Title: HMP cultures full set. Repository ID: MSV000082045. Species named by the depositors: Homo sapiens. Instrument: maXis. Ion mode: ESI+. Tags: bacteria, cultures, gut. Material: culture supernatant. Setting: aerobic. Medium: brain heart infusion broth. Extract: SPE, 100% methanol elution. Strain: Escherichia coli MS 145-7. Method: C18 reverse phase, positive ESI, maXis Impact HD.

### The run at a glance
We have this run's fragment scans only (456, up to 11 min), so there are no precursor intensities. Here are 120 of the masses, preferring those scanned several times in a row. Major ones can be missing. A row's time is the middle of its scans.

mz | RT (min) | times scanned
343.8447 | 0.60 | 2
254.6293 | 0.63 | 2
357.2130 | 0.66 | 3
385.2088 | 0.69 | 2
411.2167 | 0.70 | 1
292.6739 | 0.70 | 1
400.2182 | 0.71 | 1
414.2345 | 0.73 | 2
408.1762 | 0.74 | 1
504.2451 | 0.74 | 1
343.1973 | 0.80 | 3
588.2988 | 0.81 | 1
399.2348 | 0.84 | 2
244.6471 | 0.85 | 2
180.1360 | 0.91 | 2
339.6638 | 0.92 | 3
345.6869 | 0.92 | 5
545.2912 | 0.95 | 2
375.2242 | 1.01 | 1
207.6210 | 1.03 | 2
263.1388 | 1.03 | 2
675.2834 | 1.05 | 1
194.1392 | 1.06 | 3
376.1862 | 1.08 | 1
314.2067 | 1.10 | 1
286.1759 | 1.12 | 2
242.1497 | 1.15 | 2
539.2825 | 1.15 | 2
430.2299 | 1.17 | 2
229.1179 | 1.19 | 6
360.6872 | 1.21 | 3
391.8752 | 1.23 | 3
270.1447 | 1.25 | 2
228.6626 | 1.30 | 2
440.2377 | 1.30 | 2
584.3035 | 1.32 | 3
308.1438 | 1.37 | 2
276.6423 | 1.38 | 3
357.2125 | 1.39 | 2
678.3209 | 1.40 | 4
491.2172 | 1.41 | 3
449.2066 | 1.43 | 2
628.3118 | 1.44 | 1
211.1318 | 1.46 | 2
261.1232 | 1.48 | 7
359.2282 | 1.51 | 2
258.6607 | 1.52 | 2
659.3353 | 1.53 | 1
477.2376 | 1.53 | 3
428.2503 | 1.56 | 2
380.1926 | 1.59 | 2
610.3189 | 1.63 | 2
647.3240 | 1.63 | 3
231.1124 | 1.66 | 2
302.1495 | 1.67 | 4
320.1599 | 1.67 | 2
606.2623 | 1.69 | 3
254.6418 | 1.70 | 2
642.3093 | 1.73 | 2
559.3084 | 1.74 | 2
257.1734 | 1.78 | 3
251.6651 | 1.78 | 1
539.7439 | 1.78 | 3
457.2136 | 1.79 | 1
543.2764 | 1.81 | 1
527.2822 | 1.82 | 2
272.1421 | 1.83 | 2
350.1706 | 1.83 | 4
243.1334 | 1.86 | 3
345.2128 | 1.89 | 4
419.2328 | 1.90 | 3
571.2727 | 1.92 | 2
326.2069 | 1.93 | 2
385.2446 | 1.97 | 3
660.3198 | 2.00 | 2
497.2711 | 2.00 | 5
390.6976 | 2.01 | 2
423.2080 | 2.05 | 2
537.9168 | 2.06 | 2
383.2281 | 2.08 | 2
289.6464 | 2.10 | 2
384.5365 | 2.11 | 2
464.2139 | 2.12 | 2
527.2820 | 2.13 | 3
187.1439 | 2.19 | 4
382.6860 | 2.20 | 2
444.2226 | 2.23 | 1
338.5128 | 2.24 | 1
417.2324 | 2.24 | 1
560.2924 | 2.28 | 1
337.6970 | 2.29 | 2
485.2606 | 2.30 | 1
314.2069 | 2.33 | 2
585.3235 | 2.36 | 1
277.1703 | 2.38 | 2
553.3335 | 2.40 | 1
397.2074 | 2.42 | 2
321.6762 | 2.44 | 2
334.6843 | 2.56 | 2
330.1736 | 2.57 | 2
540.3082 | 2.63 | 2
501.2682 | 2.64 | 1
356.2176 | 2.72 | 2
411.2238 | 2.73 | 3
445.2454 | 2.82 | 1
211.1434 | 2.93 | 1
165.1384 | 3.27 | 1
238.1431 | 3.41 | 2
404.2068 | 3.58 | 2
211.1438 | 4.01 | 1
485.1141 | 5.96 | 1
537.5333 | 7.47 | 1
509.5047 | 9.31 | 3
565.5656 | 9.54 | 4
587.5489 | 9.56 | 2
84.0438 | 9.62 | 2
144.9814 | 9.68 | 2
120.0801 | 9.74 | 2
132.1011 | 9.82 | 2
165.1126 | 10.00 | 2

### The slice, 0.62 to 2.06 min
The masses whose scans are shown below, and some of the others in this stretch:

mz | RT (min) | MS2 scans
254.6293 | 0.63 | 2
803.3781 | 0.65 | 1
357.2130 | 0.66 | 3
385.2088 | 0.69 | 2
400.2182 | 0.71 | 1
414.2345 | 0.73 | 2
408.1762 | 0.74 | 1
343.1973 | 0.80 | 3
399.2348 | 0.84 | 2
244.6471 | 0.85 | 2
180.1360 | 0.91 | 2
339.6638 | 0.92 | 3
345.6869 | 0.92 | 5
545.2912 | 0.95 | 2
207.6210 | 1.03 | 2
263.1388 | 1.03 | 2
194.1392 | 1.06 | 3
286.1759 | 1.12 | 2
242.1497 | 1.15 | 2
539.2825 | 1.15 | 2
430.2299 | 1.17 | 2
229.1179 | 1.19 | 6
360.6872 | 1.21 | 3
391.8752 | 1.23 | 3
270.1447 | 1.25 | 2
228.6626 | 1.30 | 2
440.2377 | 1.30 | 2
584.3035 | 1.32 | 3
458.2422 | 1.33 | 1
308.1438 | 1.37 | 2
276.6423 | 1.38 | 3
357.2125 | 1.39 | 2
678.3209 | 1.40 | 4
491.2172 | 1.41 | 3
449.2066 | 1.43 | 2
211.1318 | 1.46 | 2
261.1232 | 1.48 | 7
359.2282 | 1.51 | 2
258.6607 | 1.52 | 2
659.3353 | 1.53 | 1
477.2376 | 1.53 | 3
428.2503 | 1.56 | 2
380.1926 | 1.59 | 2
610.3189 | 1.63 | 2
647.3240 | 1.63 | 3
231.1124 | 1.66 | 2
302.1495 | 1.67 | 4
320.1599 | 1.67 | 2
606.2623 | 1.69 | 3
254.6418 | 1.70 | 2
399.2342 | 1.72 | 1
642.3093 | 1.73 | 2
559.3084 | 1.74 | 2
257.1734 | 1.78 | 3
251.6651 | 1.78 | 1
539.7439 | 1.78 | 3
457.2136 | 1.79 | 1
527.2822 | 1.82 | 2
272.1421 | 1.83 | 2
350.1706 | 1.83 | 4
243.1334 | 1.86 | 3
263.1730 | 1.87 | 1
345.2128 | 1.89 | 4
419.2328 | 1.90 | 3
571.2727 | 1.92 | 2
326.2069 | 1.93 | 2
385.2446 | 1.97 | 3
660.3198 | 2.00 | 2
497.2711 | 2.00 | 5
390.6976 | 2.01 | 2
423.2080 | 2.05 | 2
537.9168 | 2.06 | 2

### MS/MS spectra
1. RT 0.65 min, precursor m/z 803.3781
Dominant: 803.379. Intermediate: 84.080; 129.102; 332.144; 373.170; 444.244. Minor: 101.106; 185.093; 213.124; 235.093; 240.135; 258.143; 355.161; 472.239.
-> By mass alone: 101.106 C5H13N2+, 84.080 C5H10N+.

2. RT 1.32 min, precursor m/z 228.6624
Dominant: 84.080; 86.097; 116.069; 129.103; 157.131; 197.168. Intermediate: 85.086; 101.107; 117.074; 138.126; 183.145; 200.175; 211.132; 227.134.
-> No annotation.

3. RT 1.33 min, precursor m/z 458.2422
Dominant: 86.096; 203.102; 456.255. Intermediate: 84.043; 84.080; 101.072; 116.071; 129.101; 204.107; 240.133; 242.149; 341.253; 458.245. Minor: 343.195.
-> By mass alone: 116.071 C5H10NO2+, 86.096 C5H12N+, 84.080 C5H10N+.

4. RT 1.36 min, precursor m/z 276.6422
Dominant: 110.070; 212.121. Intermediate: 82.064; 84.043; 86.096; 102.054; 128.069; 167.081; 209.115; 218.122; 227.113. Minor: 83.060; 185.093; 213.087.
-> No confident match or formula.

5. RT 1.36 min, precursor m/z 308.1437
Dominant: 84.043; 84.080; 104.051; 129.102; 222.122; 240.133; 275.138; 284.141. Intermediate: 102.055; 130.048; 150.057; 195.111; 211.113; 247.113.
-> By mass alone: 102.055 C4H8NO2+, 84.080 C5H10N+.

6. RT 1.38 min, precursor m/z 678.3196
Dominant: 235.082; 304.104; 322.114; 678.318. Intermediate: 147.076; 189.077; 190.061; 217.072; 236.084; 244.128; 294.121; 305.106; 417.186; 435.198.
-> Ion formula probably C29H44N9O10+. Estimated probability 0.84.
Peaks: 678.318 = precursor; 190.061 = C9H8N3O2+; 147.076 = C5H11N2O3+

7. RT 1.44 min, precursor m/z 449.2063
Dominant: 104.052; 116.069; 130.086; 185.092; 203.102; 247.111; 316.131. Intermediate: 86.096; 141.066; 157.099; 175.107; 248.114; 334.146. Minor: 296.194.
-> [M+H]+ of C18H32N4O7S; a weak lead is CSCCC(NC(=O)C(NC(=O)C(N)C(C)O)C(C)O)C(=O)N1CCCC1C(=O)O or something close to it. Estimated probability 0.53. Class: Carboxylic acids and derivatives.
Peaks: 316.131 = C13H22N3O4S+; 247.111 = C10H19N2O3S+; 203.102 = C8H15N2O4+; 185.092 = C8H13N2O3+; 175.107 = C7H15N2O3+; 141.066 = C6H9N2O2+; 130.086 = C6H12NO2+; 104.052 = C4H10NS+; 86.096 = C5H12N+

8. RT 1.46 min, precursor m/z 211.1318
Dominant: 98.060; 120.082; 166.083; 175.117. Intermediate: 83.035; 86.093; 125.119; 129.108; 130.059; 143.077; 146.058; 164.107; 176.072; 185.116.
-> Unknown.

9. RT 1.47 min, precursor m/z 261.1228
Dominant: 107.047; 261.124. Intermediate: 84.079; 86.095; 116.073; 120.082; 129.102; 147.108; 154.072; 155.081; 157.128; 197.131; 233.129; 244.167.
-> The ion is C14H17N2O3+. This scan alone may not settle the call. Much of the strong signal is not assigned to this ion.

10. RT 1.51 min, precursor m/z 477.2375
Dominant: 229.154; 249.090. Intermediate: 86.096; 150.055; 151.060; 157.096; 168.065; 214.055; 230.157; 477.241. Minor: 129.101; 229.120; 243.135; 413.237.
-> Ion C20H37N4O7S+, likely [M+H]+ of C20H36N4O7S; structure open. Estimated probability 0.87. Class: Polypeptides.
Ranked candidates for C20H36N4O7S [M+H]+: CCC(C)C(NC(=O)C1CCCN1C(=O)C(CCS(C)=O)NC(=O)C(N)C(C)O)C(=O)O (in silico), p=0.08; CC(C)CC(NC(=O)C1CCCN1C(=O)C(CCS(C)=O)NC(=O)C(N)C(C)O)C(=O)O (in silico), p=0.03; other, p=0.89
Peaks: 477.241 = precursor; 413.237 = C19H33N4O6+ (CH4OS lost); 243.135 = C11H19N2O4+; 229.154 = C11H21N2O3+; 168.065 = C8H10NO3+; 157.096 = C7H13N2O2+; 150.055 = C8H8NO2+; 86.096 = C5H12N+

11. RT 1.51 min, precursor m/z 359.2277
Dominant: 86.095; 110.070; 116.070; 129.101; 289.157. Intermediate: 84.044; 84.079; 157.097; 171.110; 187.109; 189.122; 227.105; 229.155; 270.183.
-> Ion formula probably C16H31N4O5+. This scan alone may not settle the call. Estimated probability 0.64.
Peaks: 229.155 = C11H21N2O3+; 227.105 = C13H13N3O+•; 189.122 = C8H17N2O3+; 187.109 = C11H13N3+•; 157.097 = C7H13N2O2+; 116.070 = C5H10NO2+; 110.070 = C5H8N3+; 84.044 = C4H6NO+

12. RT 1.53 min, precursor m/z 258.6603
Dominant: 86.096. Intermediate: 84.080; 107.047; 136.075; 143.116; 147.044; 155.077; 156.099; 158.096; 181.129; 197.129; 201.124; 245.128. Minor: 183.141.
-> Not annotated.

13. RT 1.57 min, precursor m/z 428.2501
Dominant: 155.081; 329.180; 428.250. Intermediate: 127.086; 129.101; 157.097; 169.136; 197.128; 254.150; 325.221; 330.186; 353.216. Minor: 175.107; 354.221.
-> Likely CC(C)C(N)C(=O)N1CCCC1C(=O)NCC(=O)NC(C(=O)NCC(=O)O)C(C)C or a close isomer (C19H33N5O6, [M+H]+). Estimated probability 0.76. Class: Polypeptides.
Peaks: 428.250 = precursor; 353.216 = C17H29N4O4+ (C2H5NO2 lost); 329.180 = C14H25N4O5+ (C5H9NO lost); 325.221 = C16H29N4O3+; 254.150 = C12H20N3O3+; 197.128 = C10H17N2O2+; 175.107 = C7H15N2O3+; 157.097 = C7H13N2O2+; 155.081 = C7H11N2O2+; 127.086 = C6H11N2O+

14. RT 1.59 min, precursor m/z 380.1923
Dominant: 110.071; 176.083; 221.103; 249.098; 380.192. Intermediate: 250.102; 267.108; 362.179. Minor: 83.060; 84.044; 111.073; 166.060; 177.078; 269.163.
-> Ion formula probably C17H26N5O5+. Estimated probability 0.80.
Peaks: 380.192 = precursor; 362.179 = C17H24N5O4+ (H2O lost); 267.108 = C11H15N4O4+; 249.098 = C11H13N4O3+; 221.103 = C10H13N4O2+; 166.060 = C7H8N3O2+; 110.071 = C5H8N3+; 84.044 = C4H6NO+; 83.060 = C4H7N2+

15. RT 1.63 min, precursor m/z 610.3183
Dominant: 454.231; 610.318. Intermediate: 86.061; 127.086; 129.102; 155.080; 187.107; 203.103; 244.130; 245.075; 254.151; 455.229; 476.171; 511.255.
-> By mass alone: 86.061 C4H8NO+.

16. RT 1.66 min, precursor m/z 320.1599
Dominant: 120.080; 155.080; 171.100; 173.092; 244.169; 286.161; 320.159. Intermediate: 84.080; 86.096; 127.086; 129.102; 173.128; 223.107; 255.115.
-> Ion C16H22N3O4+, likely [M+H]+ of C16H21N3O4; structure open. This scan alone may not settle the call. Estimated probability 0.76.
Ranked candidates for C16H21N3O4 [M+H]+: Phe-Pro-Gly, NC(Cc1ccccc1)C(=O)N1CCCC1C(=O)NCC(=O)O, p=0.10; other, p=0.90
Peaks: 320.159 = precursor; 223.107 = C11H15N2O3+ (C5H7NO lost); 173.128 = C8H17N2O2+; 173.092 = C7H13N2O3+; 171.100 = C9H15O3+; 155.080 = C7H11N2O2+; 127.086 = C6H11N2O+; 86.096 = C5H12N+; 84.080 = C5H10N+

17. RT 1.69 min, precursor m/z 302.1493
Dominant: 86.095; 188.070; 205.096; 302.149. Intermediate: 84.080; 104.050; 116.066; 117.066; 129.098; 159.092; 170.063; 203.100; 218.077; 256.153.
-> Ion C16H20N3O3+, likely [M+H]+ of C16H19N3O3; structure open.

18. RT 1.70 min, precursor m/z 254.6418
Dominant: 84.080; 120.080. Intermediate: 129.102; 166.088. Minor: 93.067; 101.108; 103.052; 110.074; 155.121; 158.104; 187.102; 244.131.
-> No annotation.

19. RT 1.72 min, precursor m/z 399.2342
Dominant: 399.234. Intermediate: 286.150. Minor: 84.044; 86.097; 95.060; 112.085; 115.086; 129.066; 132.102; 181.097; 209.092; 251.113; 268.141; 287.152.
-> Ion C17H31N6O5+, likely [M+H]+ of C17H30N6O5; structure open. Estimated probability 0.76.
Peaks: 399.234 = precursor; 286.150 = C11H20N5O4+; 251.113 = C11H15N4O3+; 209.092 = C10H13N2O3+; 181.097 = C9H13N2O2+; 132.102 = C6H14NO2+; 129.066 = C5H9N2O2+; 115.086 = C5H11N2O+; 112.085 = C5H10N3+; 95.060 = C5H7N2+; 86.097 = C5H12N+; 84.044 = C4H6NO+

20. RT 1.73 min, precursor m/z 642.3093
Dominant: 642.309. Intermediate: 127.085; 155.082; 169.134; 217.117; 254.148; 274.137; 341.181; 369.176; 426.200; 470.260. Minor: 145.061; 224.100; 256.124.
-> Ion C27H44N7O11+, likely [M+H]+ of C27H43N7O11; structure open. Estimated probability 0.75.
Peaks: 642.309 = precursor; 426.200 = C18H28N5O7+; 256.124 = C6H18N5O6+; 254.148 = C12H20N3O3+; 169.134 = C9H17N2O+; 145.061 = C5H9N2O3+; 127.085 = C6H11N2O+

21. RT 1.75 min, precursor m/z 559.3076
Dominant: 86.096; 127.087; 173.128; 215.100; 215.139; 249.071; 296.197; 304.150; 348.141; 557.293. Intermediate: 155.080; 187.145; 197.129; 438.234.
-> By mass alone: 86.096 C5H12N+.

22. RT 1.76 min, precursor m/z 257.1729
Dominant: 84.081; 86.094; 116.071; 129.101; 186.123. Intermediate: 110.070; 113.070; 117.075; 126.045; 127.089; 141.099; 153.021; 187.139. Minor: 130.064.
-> By mass alone: 84.081 C5H10N+.

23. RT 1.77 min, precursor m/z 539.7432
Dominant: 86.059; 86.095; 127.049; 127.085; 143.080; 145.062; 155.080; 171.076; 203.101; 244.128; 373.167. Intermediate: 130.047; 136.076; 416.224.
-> By mass alone: 136.076 C8H10NO+, 86.095 C5H12N+, 86.059 C4H8NO+.

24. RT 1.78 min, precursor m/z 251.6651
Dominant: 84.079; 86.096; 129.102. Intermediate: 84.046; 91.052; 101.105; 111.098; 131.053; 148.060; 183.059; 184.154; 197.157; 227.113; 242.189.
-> Unassigned.

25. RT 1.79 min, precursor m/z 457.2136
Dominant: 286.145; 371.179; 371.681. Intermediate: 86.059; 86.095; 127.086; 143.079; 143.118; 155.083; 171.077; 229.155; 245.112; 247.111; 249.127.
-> By mass alone: 143.118 C7H15N2O+, 86.059 C4H8NO+.

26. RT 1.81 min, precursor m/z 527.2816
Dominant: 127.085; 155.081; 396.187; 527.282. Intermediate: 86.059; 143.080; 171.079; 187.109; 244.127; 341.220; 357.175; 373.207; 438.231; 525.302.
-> Ion C23H39N6O8+, likely [M+H]+ of C23H38N6O8; structure open. Estimated probability 0.76.
Peaks: 527.282 = precursor; 438.231 = C20H32N5O6+ (C3H7NO2 lost); 396.187 = C17H26N5O6+; 373.207 = C16H29N4O6+; 357.175 = C15H25N4O6+; 244.127 = C10H18N3O4+; 187.109 = C11H13N3+•; 171.079 = C12H11O+; 155.081 = C7H11N2O2+; 127.085 = C6H11N2O+; 86.059 = C4H8NO+

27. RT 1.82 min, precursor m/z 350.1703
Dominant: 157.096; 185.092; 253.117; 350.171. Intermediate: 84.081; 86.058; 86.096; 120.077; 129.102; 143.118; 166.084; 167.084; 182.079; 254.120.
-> Ion C17H24N3O5+, likely [M+H]+ of C17H23N3O5; structure open. Estimated probability 0.77.
Ranked candidates for C17H23N3O5 [M+H]+: Pro-Ser-Phe, O=C(O)C(Cc1ccccc1)NC(=O)C(CO)NC(=O)C1CCCN1, p=0.14; other, p=0.86
Peaks: 350.171 = precursor; 253.117 = C12H17N2O4+ (C5H7NO lost); 185.092 = C8H13N2O3+; 167.084 = C13H11+; 157.096 = C7H13N2O2+; 143.118 = C7H15N2O+; 86.096 = C5H12N+; 84.081 = C5H10N+

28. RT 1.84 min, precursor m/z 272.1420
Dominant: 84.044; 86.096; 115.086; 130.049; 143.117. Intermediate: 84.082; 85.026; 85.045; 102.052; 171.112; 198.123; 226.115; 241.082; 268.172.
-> By mass alone: 115.086 C5H11N2O+, 86.096 C5H12N+, 84.044 C4H6NO+.

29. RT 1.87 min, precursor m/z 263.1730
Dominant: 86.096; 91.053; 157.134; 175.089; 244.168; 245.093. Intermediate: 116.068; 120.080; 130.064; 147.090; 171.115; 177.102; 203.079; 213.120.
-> Ion formula probably C15H23N2O2+. This scan alone may not settle the call. Estimated probability 0.69.
Peaks: 177.102 = C10H13N2O+ (C5H10O lost); 157.134 = C8H17N2O+; 147.090 = C9H11N2+; 130.064 = C9H8N+; 91.053 = C7H7+; 86.096 = C5H12N+

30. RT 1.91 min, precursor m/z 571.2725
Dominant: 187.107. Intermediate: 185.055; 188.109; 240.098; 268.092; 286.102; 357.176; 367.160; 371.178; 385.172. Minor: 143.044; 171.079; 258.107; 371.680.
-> Ion C24H39N6O10+, likely [M+H]+ of C24H38N6O10; structure open. Estimated probability 0.79.
Peaks: 286.102 = C11H16N3O6+; 268.092 = C11H14N3O5+; 258.107 = C10H16N3O5+; 240.098 = C10H14N3O4+; 187.107 = C8H15N2O3+; 143.044 = C5H7N2O3+

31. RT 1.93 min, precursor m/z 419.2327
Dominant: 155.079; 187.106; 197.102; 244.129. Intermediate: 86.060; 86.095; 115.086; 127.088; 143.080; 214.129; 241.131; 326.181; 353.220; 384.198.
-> By mass alone: 115.086 C5H11N2O+, 86.060 C4H8NO+.

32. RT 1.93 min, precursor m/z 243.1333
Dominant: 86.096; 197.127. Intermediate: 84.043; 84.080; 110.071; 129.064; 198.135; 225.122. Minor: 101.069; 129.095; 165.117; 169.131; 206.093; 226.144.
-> Ion C11H19N2O4+, likely [M+H]+ of C11H18N2O4; structure open. Estimated probability 0.80. Class: Carboxylic acids and derivatives.
Ranked candidates for C11H18N2O4 [M+H]+: 3-(5-butan-2-yl-3,6-dioxopiperazin-2-yl)propanoic acid, CCC(C)C1NC(=O)C(CCC(=O)O)NC1=O, p=0.07; PyroglutamylIsoleucine, CCC(C)C(NC(=O)C1CCC(=O)N1)C(=O)O, p=0.06; Pyroglutamylleucine, CC(C)CC(NC(=O)C1CCC(=O)N1)C(=O)O, p=0.05; other, p=0.82
Peaks: 225.122 = C11H17N2O3+ (H2O lost); 197.127 = C10H17N2O2+ (CH2O2 lost); 86.096 = C5H12N+; 84.080 = C5H10N+

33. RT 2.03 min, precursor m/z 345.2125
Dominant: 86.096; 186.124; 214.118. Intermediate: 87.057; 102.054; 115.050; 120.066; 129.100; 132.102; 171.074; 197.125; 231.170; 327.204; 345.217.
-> Ion formula probably C15H29N4O5+. Estimated probability 0.84.
Ranked candidates for C15H28N4O5 [M+H]+: Asn-Val-Ile, CCC(C)C(NC(=O)C(NC(=O)C(N)CC(N)=O)C(C)C)C(=O)O, p=0.06; CC(C)CC(NC(=O)C(NC(=O)CNC(=O)CN)C(C)C)C(=O)O (in silico), p=0.03; Asn-Val-Leu, CC(C)CC(NC(=O)C(NC(=O)C(N)CC(N)=O)C(C)C)C(=O)O, p=0.03; CCC(C)C(NC(=O)C(NC(=O)CNC(=O)CN)C(C)C)C(=O)O (in silico), p=0.03; other, p=0.85
Peaks: 327.204 = C15H27N4O4+ (H2O lost); 231.170 = C11H23N2O3+; 214.118 = C9H16N3O3+; 197.125 = C5H17N4O4+; 132.102 = C6H14NO2+; 115.050 = C4H7N2O2+; 102.054 = C4H8NO2+; 86.096 = C5H12N+

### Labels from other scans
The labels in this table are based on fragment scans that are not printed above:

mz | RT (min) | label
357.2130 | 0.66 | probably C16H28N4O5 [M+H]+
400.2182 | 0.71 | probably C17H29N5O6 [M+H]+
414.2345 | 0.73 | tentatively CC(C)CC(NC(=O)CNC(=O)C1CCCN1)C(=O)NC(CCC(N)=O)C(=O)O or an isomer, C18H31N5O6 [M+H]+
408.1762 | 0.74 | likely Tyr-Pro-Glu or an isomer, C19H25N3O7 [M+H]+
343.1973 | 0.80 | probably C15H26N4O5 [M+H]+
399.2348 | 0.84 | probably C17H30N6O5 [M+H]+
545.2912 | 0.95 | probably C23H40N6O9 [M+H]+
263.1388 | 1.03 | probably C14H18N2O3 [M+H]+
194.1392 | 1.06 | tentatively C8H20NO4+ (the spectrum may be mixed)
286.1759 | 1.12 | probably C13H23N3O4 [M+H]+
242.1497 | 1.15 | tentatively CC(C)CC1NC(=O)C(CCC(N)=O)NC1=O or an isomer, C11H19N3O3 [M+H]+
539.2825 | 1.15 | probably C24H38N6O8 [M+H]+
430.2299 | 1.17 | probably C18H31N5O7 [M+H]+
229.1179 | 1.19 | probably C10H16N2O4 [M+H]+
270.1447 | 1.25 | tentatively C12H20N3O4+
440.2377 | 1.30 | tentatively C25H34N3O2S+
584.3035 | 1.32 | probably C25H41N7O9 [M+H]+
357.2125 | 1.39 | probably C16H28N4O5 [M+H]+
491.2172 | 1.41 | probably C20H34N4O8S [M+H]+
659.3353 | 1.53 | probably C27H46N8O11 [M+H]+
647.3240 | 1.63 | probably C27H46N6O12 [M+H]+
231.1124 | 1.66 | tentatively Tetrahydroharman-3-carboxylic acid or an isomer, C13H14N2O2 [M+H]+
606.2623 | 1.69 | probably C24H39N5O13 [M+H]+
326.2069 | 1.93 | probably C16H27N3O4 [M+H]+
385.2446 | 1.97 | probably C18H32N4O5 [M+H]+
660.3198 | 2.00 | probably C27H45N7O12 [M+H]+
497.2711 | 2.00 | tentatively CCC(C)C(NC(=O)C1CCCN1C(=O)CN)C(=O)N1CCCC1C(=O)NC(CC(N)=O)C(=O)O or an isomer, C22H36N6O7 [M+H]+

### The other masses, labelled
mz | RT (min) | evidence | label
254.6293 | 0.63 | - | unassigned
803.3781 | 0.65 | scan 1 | unassigned
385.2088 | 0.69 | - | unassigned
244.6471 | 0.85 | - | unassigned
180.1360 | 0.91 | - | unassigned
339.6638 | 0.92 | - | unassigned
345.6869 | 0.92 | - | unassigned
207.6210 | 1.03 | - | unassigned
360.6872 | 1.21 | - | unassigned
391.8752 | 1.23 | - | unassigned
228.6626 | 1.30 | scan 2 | unassigned
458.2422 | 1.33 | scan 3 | unassigned
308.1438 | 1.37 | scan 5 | unassigned
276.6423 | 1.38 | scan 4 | unassigned
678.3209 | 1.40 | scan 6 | tentatively C29H44N9O10+
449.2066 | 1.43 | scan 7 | tentatively CSCCC(NC(=O)C(NC(=O)C(N)C(C)O)C(C)O)C(=O)N1CCCC1C(=O)O or an isomer, C18H32N4O7S [M+H]+
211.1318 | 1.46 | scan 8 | unassigned
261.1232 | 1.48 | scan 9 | probably C14H17N2O3+ (the spectrum may be mixed)
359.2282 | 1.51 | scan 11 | tentatively C16H31N4O5+
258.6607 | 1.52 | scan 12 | unassigned
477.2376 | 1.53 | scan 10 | probably C20H36N4O7S [M+H]+
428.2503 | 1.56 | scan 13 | likely CC(C)C(N)C(=O)N1CCCC1C(=O)NCC(=O)NC(C(=O)NCC(=O)O)C(C)C or an isomer, C19H33N5O6 [M+H]+
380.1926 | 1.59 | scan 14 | tentatively C17H26N5O5+
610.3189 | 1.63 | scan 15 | unassigned
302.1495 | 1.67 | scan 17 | probably C16H19N3O3 [M+H]+
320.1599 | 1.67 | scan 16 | probably C16H21N3O4 [M+H]+
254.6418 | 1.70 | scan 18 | unassigned
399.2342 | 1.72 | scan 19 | probably C17H30N6O5 [M+H]+
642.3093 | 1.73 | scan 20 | probably C27H43N7O11 [M+H]+
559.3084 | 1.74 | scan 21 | unassigned
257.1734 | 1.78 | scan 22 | unassigned
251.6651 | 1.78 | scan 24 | unassigned
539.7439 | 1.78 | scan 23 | unassigned
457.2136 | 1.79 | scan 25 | unassigned
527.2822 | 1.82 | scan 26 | probably C23H38N6O8 [M+H]+
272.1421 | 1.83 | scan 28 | unassigned
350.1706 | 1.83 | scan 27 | probably C17H23N3O5 [M+H]+
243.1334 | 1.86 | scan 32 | probably C11H18N2O4 [M+H]+
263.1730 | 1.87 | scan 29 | tentatively C15H23N2O2+
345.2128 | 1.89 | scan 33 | tentatively C15H29N4O5+
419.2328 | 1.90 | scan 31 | unassigned
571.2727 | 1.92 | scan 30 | probably C24H38N6O10 [M+H]+
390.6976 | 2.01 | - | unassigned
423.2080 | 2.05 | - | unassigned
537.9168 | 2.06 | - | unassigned